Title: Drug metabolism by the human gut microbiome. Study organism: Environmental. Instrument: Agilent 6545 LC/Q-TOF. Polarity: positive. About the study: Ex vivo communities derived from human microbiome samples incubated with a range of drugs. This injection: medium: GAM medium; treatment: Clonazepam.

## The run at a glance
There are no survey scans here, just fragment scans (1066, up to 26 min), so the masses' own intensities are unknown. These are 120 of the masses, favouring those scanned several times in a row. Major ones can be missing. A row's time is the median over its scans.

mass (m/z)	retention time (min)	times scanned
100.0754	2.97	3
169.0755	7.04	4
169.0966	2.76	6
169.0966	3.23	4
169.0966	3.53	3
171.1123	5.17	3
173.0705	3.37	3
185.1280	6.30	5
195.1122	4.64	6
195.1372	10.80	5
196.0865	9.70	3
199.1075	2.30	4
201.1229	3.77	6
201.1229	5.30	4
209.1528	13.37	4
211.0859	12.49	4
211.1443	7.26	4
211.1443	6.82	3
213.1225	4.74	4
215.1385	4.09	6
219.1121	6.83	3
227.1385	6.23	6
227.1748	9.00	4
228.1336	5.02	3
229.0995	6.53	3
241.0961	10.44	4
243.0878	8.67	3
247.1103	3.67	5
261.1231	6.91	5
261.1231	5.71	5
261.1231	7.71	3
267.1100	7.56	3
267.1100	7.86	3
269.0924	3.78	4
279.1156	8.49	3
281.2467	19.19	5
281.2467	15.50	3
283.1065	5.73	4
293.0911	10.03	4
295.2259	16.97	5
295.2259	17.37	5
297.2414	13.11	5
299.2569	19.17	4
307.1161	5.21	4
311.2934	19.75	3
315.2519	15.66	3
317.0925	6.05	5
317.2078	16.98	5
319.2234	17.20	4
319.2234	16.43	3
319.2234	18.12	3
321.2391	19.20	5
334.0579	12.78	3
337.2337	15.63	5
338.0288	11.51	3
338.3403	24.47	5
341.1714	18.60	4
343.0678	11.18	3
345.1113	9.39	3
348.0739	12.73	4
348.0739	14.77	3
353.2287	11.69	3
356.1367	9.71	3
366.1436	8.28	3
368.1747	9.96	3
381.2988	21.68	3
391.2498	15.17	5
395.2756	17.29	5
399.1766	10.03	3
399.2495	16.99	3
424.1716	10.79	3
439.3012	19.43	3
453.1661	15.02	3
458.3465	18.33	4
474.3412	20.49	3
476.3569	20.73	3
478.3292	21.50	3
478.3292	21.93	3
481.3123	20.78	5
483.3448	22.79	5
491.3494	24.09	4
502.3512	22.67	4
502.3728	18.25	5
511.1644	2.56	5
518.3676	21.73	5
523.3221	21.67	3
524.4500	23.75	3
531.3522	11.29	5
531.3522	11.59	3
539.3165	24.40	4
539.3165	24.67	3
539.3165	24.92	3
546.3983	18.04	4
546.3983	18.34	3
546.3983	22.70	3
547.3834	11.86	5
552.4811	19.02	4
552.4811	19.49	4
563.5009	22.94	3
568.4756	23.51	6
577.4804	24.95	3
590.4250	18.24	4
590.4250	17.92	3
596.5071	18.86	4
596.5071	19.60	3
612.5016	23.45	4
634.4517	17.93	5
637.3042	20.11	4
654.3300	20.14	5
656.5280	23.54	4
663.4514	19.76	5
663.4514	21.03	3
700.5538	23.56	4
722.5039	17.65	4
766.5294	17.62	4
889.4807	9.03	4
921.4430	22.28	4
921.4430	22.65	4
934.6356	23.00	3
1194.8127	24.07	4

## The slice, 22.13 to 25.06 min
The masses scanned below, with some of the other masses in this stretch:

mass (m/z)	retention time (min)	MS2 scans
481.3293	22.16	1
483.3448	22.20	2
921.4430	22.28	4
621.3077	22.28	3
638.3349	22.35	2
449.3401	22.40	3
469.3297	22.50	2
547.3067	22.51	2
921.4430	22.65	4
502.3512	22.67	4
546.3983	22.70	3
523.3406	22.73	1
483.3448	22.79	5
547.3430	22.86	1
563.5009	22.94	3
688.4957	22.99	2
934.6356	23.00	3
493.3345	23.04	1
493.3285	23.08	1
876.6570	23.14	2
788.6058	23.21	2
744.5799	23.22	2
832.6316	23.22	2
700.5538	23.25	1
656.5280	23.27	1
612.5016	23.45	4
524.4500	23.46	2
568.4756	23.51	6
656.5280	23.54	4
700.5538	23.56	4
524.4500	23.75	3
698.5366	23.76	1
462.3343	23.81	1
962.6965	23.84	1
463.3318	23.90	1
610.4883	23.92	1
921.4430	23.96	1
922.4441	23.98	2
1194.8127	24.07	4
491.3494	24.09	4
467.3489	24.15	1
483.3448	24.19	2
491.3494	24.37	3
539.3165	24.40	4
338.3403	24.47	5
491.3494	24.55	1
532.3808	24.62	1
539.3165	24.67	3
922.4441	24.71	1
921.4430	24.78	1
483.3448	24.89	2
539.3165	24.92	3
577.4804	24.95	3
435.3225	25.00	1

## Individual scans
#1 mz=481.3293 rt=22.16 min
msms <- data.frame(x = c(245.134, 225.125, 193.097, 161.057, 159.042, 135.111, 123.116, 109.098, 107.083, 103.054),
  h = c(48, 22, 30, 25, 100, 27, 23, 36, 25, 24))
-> Low-mass fragments fit 123.116 C9H15+, 103.054 C8H7+. No confident formula. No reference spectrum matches.

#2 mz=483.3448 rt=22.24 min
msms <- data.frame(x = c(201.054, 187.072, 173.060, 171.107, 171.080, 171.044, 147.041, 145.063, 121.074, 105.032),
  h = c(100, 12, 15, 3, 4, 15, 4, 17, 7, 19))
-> The ion is C31H47O4+. Estimated probability 0.98.
Peak assignments: 105.032 C7H5O+; 171.044 C11H7O2+; 171.080 C12H11O+; 173.060 C11H9O2+; 201.054 C12H9O3+

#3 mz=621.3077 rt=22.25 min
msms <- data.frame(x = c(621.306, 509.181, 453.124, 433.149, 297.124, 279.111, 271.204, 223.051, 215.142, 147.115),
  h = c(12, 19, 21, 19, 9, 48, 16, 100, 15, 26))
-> Ion C33H51O7P2+, likely [M+H]+ of C33H50O7P2; structure open. Estimated probability 0.92. Likely class: Benzene and substituted derivatives.
Peak assignments: 147.115 C11H15+; 215.142 C15H19O+; 223.051 C11H12O3P+; 271.204 C19H27O+; 433.149 C19H31O7P2+; 453.124 C21H27O7P2+; 509.181 C25H35O7P2+; 621.306 C33H51O7P2+ (precursor)

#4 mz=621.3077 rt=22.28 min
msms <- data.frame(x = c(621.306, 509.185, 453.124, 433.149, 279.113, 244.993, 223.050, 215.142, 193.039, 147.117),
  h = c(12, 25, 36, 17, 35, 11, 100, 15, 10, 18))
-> Ion C33H51O7P2+, likely [M+H]+ of C33H50O7P2; structure open. Estimated probability 0.89. Likely class: Benzene and substituted derivatives.
Peak assignments: 147.117 C11H15+; 215.142 C15H19O+; 433.149 C19H31O7P2+; 453.124 C21H27O7P2+; 509.185 C25H35O7P2+; 621.306 C33H51O7P2+ (precursor)

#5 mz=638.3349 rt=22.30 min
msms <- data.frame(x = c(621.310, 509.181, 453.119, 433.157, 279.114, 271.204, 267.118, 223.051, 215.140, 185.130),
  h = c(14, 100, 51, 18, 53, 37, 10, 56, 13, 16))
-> Appears at about the same time as scan 3, and together they fit one molecule, C33H50O7P2, as [M+H]+ there and [M+NH4]+ here. [M+NH4]+ of C33H50O7P2; best candidate, uncertain: CC(C)(C)c1ccc(OP2OCC3(CO2)COP(=O)(Oc2ccc(C(C)(C)C)cc2C(C)(C)C)OC3)c(C(C)(C)C)c1. Estimated probability 0.50.
Peak assignments: 223.051 C11H12O3P+; 267.118 C21H15+; 271.204 C19H27O+; 453.119 C21H27O7P2+; 509.181 C25H35O7P2+; 621.310 C33H51O7P2+ loss of NH3
Ranked candidates for C33H50O7P2 [M+NH4]+: CC(C)(C)c1ccc(OP2OCC3(CO2)COP(=O)(Oc2ccc(C(C)(C)C)cc2C(C)(C)C)OC3)c(C(C)(C)C)c1 (50%); none of these (50%)

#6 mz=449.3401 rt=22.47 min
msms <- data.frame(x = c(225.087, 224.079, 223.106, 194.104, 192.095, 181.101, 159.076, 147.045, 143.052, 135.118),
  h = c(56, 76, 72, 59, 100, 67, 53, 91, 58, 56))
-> The ion is C31H45O2+. This scan alone may not settle the call. Some main peaks are unassigned, so the spectrum may be mixed.

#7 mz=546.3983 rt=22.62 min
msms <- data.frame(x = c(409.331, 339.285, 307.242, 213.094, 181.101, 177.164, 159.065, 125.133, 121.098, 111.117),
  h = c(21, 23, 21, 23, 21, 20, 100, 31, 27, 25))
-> Low-mass fragments fit 125.133 C9H17+, 111.117 C8H15+. No confident formula. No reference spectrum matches.

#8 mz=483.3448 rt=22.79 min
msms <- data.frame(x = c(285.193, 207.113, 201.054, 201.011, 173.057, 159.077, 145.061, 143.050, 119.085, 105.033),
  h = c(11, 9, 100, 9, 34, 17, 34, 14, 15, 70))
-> Ion formula probably C31H47O4+. This scan alone may not settle the call. Estimated probability 0.75.
Peak assignments: 105.033 C7H5O+; 119.085 C9H11+; 143.050 C10H7O+; 201.054 C12H9O3+

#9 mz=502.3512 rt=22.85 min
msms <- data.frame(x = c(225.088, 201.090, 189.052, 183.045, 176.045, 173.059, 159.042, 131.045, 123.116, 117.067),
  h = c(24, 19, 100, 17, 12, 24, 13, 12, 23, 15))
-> No confident formula. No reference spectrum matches.

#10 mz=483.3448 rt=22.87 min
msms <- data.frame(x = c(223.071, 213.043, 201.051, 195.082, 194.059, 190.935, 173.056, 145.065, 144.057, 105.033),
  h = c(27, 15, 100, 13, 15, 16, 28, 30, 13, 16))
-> Ion formula probably C31H47O4+. This scan alone may not settle the call. Some main peaks are unassigned, so the spectrum may be mixed.

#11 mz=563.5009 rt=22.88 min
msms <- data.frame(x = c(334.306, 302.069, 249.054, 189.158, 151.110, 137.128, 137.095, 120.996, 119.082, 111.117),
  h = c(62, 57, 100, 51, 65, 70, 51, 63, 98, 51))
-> Low-mass fragments fit 111.117 C8H15+. No confident formula. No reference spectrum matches.

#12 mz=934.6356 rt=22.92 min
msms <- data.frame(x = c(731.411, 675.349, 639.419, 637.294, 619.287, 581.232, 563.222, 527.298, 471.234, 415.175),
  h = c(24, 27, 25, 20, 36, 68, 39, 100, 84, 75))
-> [M+NH4]+ of C56H84O10; best candidate, uncertain: CC(C)(C)c1cc(CCC(=O)OCC(CO)(COC(=O)CCc2cc(C(C)(C)C)c(O)c(C(C)(C)C)c2)COC(=O)CCc2cc(C(C)(C)C)c(O)c(C(C)(C)C)c2)cc(C(C)(C)C)c1O. Estimated probability 0.69.
Peak assignments: 415.175 C23H27O7+; 471.234 C27H35O7+; 527.298 C31H43O7+; 581.232 C32H37O10+; 637.294 C36H45O10+; 639.419 C39H59O7+
Ranked candidates for C56H84O10 [M+NH4]+: CC(C)(C)c1cc(CCC(=O)OCC(CO)(COC(=O)CCc2cc(C(C)(C)C)c(O)c(C(C)(C)C)c2)COC(=O)CCc2cc(C(C)(C)C)c(O)c(C(C)(C)C)c2)cc(C(C)(C)C)c1O (69%); none of these (31%)

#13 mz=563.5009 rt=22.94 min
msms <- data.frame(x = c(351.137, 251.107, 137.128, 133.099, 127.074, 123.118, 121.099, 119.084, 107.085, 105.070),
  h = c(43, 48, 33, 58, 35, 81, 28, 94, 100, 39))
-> Low-mass fragments fit 107.085 C8H11+, 105.070 C8H9+. No confident formula. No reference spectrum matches.

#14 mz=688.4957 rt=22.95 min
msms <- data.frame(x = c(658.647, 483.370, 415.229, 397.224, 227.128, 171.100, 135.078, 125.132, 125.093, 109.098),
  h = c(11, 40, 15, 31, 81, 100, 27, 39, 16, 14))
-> Low-mass fragments fit 125.132 C9H17+. No confident formula. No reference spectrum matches.

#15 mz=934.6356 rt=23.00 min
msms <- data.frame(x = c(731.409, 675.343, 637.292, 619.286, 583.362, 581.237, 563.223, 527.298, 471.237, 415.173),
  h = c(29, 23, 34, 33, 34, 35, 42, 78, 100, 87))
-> [M+NH4]+ of C56H84O10; best candidate, uncertain: CC(C)(C)c1cc(CCC(=O)OCC(CO)(COC(=O)CCc2cc(C(C)(C)C)c(O)c(C(C)(C)C)c2)COC(=O)CCc2cc(C(C)(C)C)c(O)c(C(C)(C)C)c2)cc(C(C)(C)C)c1O. Estimated probability 0.68.
Peak assignments: 415.173 C23H27O7+; 471.237 C27H35O7+; 527.298 C31H43O7+; 581.237 C32H37O10+; 583.362 C35H51O7+
Ranked candidates for C56H84O10 [M+NH4]+: CC(C)(C)c1cc(CCC(=O)OCC(CO)(COC(=O)CCc2cc(C(C)(C)C)c(O)c(C(C)(C)C)c2)COC(=O)CCc2cc(C(C)(C)C)c(O)c(C(C)(C)C)c2)cc(C(C)(C)C)c1O (68%); none of these (32%)

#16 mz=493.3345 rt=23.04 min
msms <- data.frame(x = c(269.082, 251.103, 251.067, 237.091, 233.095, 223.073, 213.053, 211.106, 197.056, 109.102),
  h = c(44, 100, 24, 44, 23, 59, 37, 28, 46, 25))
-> No confident formula. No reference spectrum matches.

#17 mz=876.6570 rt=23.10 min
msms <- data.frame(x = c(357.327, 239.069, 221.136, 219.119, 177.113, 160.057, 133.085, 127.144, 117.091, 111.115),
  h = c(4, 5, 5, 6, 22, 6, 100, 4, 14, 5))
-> Ion C44H94NO15+, likely [M+NH4]+ of C44H90O15; structure open. Estimated probability 0.80.
Peak assignments: 117.091 C6H13O2+; 133.085 C6H13O3+; 177.113 C8H17O4+; 221.136 C10H21O5+; 239.069 C15H11O3+
Ranked candidates for C44H90O15 [M+NH4]+: CCCCCCCCCCCCCCCCOCCOCCOCCOCCOCCOCCOCCOCCOCCOCCOCCOCCOCCOCCO (48%); none of these (52%)

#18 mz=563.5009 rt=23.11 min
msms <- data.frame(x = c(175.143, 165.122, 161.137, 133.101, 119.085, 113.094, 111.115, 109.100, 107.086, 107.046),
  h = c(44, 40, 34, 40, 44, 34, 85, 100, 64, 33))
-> Low-mass fragments fit 165.122 C6H17N2O3+, 133.101 C10H13+, 119.085 C9H11+, 111.115 C8H15+, 107.086 C8H11+. No confident formula. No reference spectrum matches.

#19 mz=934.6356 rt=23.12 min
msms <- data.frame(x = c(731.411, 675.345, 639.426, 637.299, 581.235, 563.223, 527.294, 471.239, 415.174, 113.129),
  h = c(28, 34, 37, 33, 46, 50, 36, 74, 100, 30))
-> Ion formula probably C56H88NO10+. Estimated probability 0.81.
Peak assignments: 415.174 C23H27O7+; 527.294 C31H43O7+; 581.235 C32H37O10+; 637.299 C36H45O10+; 639.426 C39H59O7+

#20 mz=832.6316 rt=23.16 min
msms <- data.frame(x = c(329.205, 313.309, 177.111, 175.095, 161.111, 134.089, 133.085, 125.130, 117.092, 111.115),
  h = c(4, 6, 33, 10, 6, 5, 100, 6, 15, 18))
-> Tentatively CCCCCCCCCCCCCCCCOCCOCCOCCOCCOCCOCCOCCOCCOCCOCCOCCOCCOCCO or a related isomer (C42H86O14, [M+NH4]+). Estimated probability 0.54.
Peak assignments: 111.115 C8H15+; 117.092 C6H13O2+; 133.085 C6H13O3+; 175.095 C8H15O4+; 177.111 C8H17O4+; 313.309 C20H41O2+

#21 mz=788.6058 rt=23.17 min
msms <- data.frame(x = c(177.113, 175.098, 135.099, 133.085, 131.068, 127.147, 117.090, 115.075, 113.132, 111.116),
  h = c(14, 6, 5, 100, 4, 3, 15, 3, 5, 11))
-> Tentatively CCCCCCCCCCCCCCCCOCCOCCOCCOCCOCCOCCOCCOCCOCCOCCOCCOCCO or a related isomer (C40H82O13, [M+NH4]+). Estimated probability 0.56.
Peak assignments: 111.116 C8H15+; 113.132 C8H17+; 117.090 C6H13O2+; 133.085 C6H13O3+; 177.113 C8H17O4+

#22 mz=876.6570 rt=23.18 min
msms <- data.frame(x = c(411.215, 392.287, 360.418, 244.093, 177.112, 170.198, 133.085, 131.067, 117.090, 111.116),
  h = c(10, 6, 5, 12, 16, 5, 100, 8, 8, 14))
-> Ion C44H94NO15+, likely [M+NH4]+ of C44H90O15; structure open. Estimated probability 0.77.
Peak assignments: 111.116 C8H15+; 117.090 C6H13O2+; 133.085 C6H13O3+; 177.112 C8H17O4+; 411.215 C25H31O5+
Ranked candidates for C44H90O15 [M+NH4]+: CCCCCCCCCCCCCCCCOCCOCCOCCOCCOCCOCCOCCOCCOCCOCCOCCOCCOCCOCCO (48%); none of these (52%)

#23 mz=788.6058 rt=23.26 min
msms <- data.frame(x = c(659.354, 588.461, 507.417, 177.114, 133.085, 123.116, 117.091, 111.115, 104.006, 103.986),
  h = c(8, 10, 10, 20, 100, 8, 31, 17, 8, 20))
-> Ion formula probably C40H86NO13+. Estimated probability 0.58.
Peak assignments: 111.115 C8H15+; 117.091 C6H13O2+; 123.116 C9H15+; 133.085 C6H13O3+
Ranked candidates for C40H82O13 [M+NH4]+: CCCCCCCCCCCCCCCCOCCOCCOCCOCCOCCOCCOCCOCCOCCOCCOCCOCCO (29%); none of these (71%)

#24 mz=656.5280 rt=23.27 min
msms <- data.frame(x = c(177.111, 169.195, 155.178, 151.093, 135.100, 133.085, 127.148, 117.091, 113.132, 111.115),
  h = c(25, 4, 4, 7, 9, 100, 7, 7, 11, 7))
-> Tentatively CCCCCCCCCCCCCCCCOCCOCCOCCOCCOCCOCCOCCOCCOCCO or a related isomer (C34H70O10, [M+NH4]+). Estimated probability 0.58.
Peak assignments: 111.115 C8H15+; 113.132 C8H17+; 117.091 C6H13O2+; 127.148 C9H19+; 135.100 C6H15O3+; 155.178 C11H23+

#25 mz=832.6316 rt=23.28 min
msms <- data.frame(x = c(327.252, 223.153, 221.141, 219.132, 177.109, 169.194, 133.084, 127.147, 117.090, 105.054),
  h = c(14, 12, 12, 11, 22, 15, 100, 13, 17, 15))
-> Ion C42H90NO14+, likely [M+NH4]+ of C42H86O14; structure open. This scan alone may not settle the call. Estimated probability 0.83.
Peak assignments: 105.054 C4H9O3+; 117.090 C6H13O2+; 127.147 C9H19+; 133.084 C6H13O3+; 169.194 C12H25+; 223.153 C10H23O5+; 327.252 C19H35O4+
Ranked candidates for C42H86O14 [M+NH4]+: CCCCCCCCCCCCCCCCOCCOCCOCCOCCOCCOCCOCCOCCOCCOCCOCCOCCOCCO (45%); none of these (55%)

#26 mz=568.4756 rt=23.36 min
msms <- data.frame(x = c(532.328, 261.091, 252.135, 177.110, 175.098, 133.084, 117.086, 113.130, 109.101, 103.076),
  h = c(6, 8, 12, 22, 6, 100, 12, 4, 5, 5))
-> Tentatively CCCCCCCCCCCCCCCCOCCOCCOCCOCCOCCOCCOCCO or a related isomer (C30H62O8, [M+NH4]+). Estimated probability 0.60.
Peak assignments: 103.076 C5H11O2+; 109.101 C8H13+

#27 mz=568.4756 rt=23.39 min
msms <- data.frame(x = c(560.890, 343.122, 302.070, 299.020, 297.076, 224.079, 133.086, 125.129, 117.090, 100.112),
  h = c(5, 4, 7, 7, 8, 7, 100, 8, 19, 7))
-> Tentatively CCCCCCCCCCCCCCCCOCCOCCOCCOCCOCCOCCOCCO or a related isomer (C30H62O8, [M+NH4]+). Estimated probability 0.62.
Peak assignments: 117.090 C6H13O2+

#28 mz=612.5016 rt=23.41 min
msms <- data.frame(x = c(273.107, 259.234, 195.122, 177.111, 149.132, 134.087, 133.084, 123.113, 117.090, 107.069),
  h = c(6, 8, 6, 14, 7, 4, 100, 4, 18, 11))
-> Ion formula probably C32H70NO9+. This scan alone may not settle the call. Some main peaks are unassigned, so the spectrum may be mixed.

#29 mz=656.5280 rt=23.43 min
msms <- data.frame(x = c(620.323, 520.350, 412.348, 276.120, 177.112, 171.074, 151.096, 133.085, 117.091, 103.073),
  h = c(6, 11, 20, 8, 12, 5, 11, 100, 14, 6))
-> Ion formula probably C34H74NO10+. Estimated probability 0.53.
Peak assignments: 117.091 C6H13O2+; 151.096 C6H15O4+
Ranked candidates for C34H70O10 [M+NH4]+: CCCCCCCCCCCCCCCCOCCOCCOCCOCCOCCOCCOCCOCCOCCO (31%); none of these (69%)

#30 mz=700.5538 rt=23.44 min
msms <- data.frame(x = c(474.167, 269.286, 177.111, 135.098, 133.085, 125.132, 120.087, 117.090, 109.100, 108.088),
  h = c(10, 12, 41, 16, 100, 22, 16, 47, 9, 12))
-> Tentatively CCCCCCCCCCCCCCCCOCCOCCOCCOCCOCCOCCOCCOCCOCCOCCO or a related isomer (C36H74O11, [M+NH4]+). Estimated probability 0.68.
Peak assignments: 109.100 C8H13+; 117.090 C6H13O2+; 125.132 C9H17+; 133.085 C6H13O3+; 177.111 C8H17O4+

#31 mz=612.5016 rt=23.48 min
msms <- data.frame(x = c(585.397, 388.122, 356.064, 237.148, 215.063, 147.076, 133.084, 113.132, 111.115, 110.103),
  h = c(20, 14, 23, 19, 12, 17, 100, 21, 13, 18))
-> Ion formula probably C32H70NO9+. This scan alone may not settle the call. Estimated probability 0.71.
Peak assignments: 113.132 C8H17+; 237.148 C14H21O3+
Ranked candidates for C32H66O9 [M+NH4]+: CCCCCCCCCCCCCCCCOCCOCCOCCOCCOCCOCCOCCOCCO (30%); none of these (70%)

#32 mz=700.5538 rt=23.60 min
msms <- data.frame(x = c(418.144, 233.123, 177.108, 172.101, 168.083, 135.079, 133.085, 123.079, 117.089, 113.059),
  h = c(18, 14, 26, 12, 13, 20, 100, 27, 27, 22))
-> Ion formula probably C36H78NO11+. Estimated probability 0.58.
Peak assignments: 113.059 C6H9O2+; 123.079 C8H11O+; 133.085 C6H13O3+; 135.079 C9H11O+
Ranked candidates for C36H74O11 [M+NH4]+: CCCCCCCCCCCCCCCCOCCOCCOCCOCCOCCOCCOCCOCCOCCOCCO (48%); none of these (52%)

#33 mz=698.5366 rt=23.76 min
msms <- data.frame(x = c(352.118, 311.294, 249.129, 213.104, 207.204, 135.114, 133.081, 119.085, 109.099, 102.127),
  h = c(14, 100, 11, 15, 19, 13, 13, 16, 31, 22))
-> Low-mass fragments fit 119.085 C9H11+, 102.127 C6H16N+. No confident formula. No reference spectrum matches.

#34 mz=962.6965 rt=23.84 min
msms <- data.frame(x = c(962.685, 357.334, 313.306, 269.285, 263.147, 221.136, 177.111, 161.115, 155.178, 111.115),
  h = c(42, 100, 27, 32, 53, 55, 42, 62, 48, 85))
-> Low-mass fragments fit 155.178 C11H23+, 111.115 C8H15+. No confident formula. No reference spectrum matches.

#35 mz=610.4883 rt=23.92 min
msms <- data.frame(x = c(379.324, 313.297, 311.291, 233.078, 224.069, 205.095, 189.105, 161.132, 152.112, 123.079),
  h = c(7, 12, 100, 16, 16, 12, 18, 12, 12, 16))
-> Low-mass fragments fit 161.132 C12H17+. No confident formula. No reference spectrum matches.

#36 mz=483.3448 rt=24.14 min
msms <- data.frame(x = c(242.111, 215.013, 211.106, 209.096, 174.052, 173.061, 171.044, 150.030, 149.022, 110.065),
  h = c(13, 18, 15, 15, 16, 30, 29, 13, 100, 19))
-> No confident formula. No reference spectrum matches.

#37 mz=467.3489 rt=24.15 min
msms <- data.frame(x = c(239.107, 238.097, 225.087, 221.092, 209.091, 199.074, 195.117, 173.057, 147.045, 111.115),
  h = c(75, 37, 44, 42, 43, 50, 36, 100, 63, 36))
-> No confident formula. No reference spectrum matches.

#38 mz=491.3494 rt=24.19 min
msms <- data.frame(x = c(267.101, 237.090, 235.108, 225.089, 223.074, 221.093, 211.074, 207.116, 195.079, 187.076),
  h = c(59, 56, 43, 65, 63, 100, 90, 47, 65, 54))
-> Candidate ion formulas, none certain: C28H47N2O5+, score 0.14. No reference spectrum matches.

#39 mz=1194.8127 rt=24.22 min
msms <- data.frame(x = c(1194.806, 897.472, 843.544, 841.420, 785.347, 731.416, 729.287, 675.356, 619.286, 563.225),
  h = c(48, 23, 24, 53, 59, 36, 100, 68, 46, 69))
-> Ion formula probably C73H112NO12+. Estimated probability 0.35.
Peak assignments: 729.287 C41H45O12+; 731.416 C44H59O9+; 785.347 C45H53O12+; 841.420 C49H61O12+; 897.472 C53H69O12+; 1194.806 C73H112NO12+ (precursor)

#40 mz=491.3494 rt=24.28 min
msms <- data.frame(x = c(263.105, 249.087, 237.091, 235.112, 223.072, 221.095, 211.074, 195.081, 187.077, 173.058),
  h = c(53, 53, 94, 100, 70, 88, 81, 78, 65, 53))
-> Candidate ion formulas, none certain: C25H51N2O5S+, score 0.13. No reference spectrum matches.

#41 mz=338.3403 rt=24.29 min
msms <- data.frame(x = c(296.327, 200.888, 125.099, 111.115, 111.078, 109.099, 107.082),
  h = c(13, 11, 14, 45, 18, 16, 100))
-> The ion is C22H44NO+. This scan alone may not settle the call. Some main peaks are unassigned, so the spectrum may be mixed.

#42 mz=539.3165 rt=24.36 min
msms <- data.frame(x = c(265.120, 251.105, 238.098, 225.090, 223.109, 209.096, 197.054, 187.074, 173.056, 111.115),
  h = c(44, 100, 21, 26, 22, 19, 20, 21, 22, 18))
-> Low-mass fragments fit 111.115 C8H15+. Candidate ion formulas, none certain: C28H47N2O6S+, score 0.09. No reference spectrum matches.

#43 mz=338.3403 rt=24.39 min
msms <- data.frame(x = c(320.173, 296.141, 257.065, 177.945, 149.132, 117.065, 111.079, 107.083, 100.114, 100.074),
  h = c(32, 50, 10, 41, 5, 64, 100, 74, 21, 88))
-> The ion is C22H44NO+. This scan alone may not settle the call. Some main peaks are unassigned, so the spectrum may be mixed.

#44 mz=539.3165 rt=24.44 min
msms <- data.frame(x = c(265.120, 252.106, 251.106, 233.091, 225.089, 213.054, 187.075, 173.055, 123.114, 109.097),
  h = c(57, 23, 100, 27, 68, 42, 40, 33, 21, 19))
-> No confident formula. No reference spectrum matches.

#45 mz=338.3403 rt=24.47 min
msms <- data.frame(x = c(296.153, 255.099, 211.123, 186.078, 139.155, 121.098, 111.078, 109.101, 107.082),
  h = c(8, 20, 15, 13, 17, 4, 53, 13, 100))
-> The ion is C22H44NO+. Some main peaks are unassigned, so the spectrum may be mixed.

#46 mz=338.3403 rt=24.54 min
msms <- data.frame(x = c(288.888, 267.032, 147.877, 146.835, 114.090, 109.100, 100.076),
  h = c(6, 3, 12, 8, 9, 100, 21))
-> The ion is C22H44NO+. This scan alone may not settle the call. Estimated probability 0.93.
Peak assignments: 100.076 C5H10NO+; 109.100 C8H13+; 114.090 C6H12NO+

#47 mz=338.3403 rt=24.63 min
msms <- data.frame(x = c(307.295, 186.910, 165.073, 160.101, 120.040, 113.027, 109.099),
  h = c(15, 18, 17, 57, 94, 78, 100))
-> Ion formula probably C22H44NO+. This scan alone may not settle the call. Some main peaks are unassigned, so the spectrum may be mixed.

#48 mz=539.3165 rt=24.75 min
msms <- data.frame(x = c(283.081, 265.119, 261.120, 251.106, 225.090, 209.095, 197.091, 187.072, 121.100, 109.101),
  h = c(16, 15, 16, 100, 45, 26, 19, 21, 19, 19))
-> Low-mass fragments fit 109.101 C8H13+. No confident formula. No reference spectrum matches.

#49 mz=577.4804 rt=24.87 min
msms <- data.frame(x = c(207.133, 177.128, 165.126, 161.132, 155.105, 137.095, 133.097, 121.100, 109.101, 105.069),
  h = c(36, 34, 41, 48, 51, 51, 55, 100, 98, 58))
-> Low-mass fragments fit 109.101 C8H13+. Candidate ion formulas, none certain: C31H65N2O7+, score 0.09. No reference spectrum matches.

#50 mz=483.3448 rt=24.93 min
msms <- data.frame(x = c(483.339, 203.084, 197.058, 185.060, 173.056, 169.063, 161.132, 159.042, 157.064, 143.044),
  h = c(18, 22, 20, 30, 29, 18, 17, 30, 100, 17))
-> Low-mass fragments fit 161.132 C12H17+, 143.044 C5H7N2O3+. No confident formula. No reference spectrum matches.

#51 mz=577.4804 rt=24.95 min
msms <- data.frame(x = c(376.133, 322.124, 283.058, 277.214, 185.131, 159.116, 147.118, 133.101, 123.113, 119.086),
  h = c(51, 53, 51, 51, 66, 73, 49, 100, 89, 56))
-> Ion formula probably C36H65O5+.

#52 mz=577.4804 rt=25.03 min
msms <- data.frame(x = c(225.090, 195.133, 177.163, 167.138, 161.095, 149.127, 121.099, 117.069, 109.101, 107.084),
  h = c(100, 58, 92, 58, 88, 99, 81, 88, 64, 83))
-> Ion formula probably C36H65O5+.

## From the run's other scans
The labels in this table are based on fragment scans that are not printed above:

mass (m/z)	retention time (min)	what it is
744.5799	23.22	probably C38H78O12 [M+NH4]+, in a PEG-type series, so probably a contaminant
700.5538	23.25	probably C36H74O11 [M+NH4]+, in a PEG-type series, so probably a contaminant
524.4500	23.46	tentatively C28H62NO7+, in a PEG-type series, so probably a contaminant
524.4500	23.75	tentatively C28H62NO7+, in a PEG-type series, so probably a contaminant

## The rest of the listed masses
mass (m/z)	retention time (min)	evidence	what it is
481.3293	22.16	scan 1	not assigned
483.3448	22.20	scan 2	C31H47O4+
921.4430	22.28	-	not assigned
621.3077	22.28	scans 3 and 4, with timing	probably [M+H]+ of the molecule that gives 638.3349 (C33H50O7P2), usually a lab contaminant
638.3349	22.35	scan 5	tentatively CC(C)(C)c1ccc(OP2OCC3(CO2)COP(=O)(Oc2ccc(C(C)(C)C)cc2C(C)(C)C)OC3)c(C(C)(C)C)c1, C33H50O7P2 [M+NH4]+, usually a lab contaminant
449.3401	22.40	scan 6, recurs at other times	probably C31H45O2+ (the spectrum may be mixed) (perhaps background, or a peak's tail)
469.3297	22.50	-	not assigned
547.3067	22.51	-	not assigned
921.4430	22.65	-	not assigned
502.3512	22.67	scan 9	not assigned
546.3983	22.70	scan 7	not assigned
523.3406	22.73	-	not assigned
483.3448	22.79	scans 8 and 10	tentatively C31H47O4+
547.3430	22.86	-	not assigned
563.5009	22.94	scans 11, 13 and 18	not assigned
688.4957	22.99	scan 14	not assigned
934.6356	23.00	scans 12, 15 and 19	tentatively CC(C)(C)c1cc(CCC(=O)OCC(CO)(COC(=O)CCc2cc(C(C)(C)C)c(O)c(C(C)(C)C)c2)COC(=O)CCc2cc(C(C)(C)C)c(O)c(C(C)(C)C)c2)cc(C(C)(C)C)c1O, C56H84O10 [M+NH4]+, usually a lab contaminant
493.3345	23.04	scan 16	not assigned
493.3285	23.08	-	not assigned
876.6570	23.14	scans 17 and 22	probably C44H90O15 [M+NH4]+, in a PEG-type series, so probably a contaminant
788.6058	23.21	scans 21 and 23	tentatively CCCCCCCCCCCCCCCCOCCOCCOCCOCCOCCOCCOCCOCCOCCOCCOCCOCCO or an isomer, C40H82O13 [M+NH4]+, usually a lab contaminant
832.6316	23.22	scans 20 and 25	tentatively CCCCCCCCCCCCCCCCOCCOCCOCCOCCOCCOCCOCCOCCOCCOCCOCCOCCOCCO or an isomer, C42H86O14 [M+NH4]+, usually a lab contaminant
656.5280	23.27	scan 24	tentatively CCCCCCCCCCCCCCCCOCCOCCOCCOCCOCCOCCOCCOCCOCCO or an isomer, C34H70O10 [M+NH4]+, usually a lab contaminant
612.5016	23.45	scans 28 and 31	tentatively C32H70NO9+ (the spectrum may be mixed), in a PEG-type series, so probably a contaminant
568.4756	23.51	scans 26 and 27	tentatively CCCCCCCCCCCCCCCCOCCOCCOCCOCCOCCOCCOCCO or an isomer, C30H62O8 [M+NH4]+, usually a lab contaminant
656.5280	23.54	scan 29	tentatively C34H74NO10+, in a PEG-type series, so probably a contaminant
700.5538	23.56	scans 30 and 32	tentatively CCCCCCCCCCCCCCCCOCCOCCOCCOCCOCCOCCOCCOCCOCCOCCO or an isomer, C36H74O11 [M+NH4]+, usually a lab contaminant
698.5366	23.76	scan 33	not assigned
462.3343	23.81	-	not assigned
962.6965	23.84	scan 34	not assigned
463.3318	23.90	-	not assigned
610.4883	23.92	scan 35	not assigned
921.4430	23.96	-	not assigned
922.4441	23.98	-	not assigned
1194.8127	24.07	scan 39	tentatively C73H112NO12+
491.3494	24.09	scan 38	not assigned
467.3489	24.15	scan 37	not assigned
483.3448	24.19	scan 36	not assigned
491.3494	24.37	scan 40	not assigned
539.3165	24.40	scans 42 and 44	not assigned
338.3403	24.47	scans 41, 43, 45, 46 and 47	probably C22H44NO+ (the spectrum may be mixed)
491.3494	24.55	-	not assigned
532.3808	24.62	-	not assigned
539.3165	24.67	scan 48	not assigned
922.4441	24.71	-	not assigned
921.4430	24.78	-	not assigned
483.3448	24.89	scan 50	not assigned
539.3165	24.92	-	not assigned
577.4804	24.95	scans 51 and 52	tentatively C36H65O5+
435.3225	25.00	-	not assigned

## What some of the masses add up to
- At 22.35 min, 2 masses probably come from one molecule, tentatively CC(C)(C)c1ccc(OP2OCC3(CO2)COP(=O)(Oc2ccc(C(C)(C)C)cc2C(C)(C)C)OC3)c(C(C)(C)C)c1 (C33H50O7P2), usually a lab contaminant: 638.3349 [M+NH4]+ and 621.3077 [M+H]+.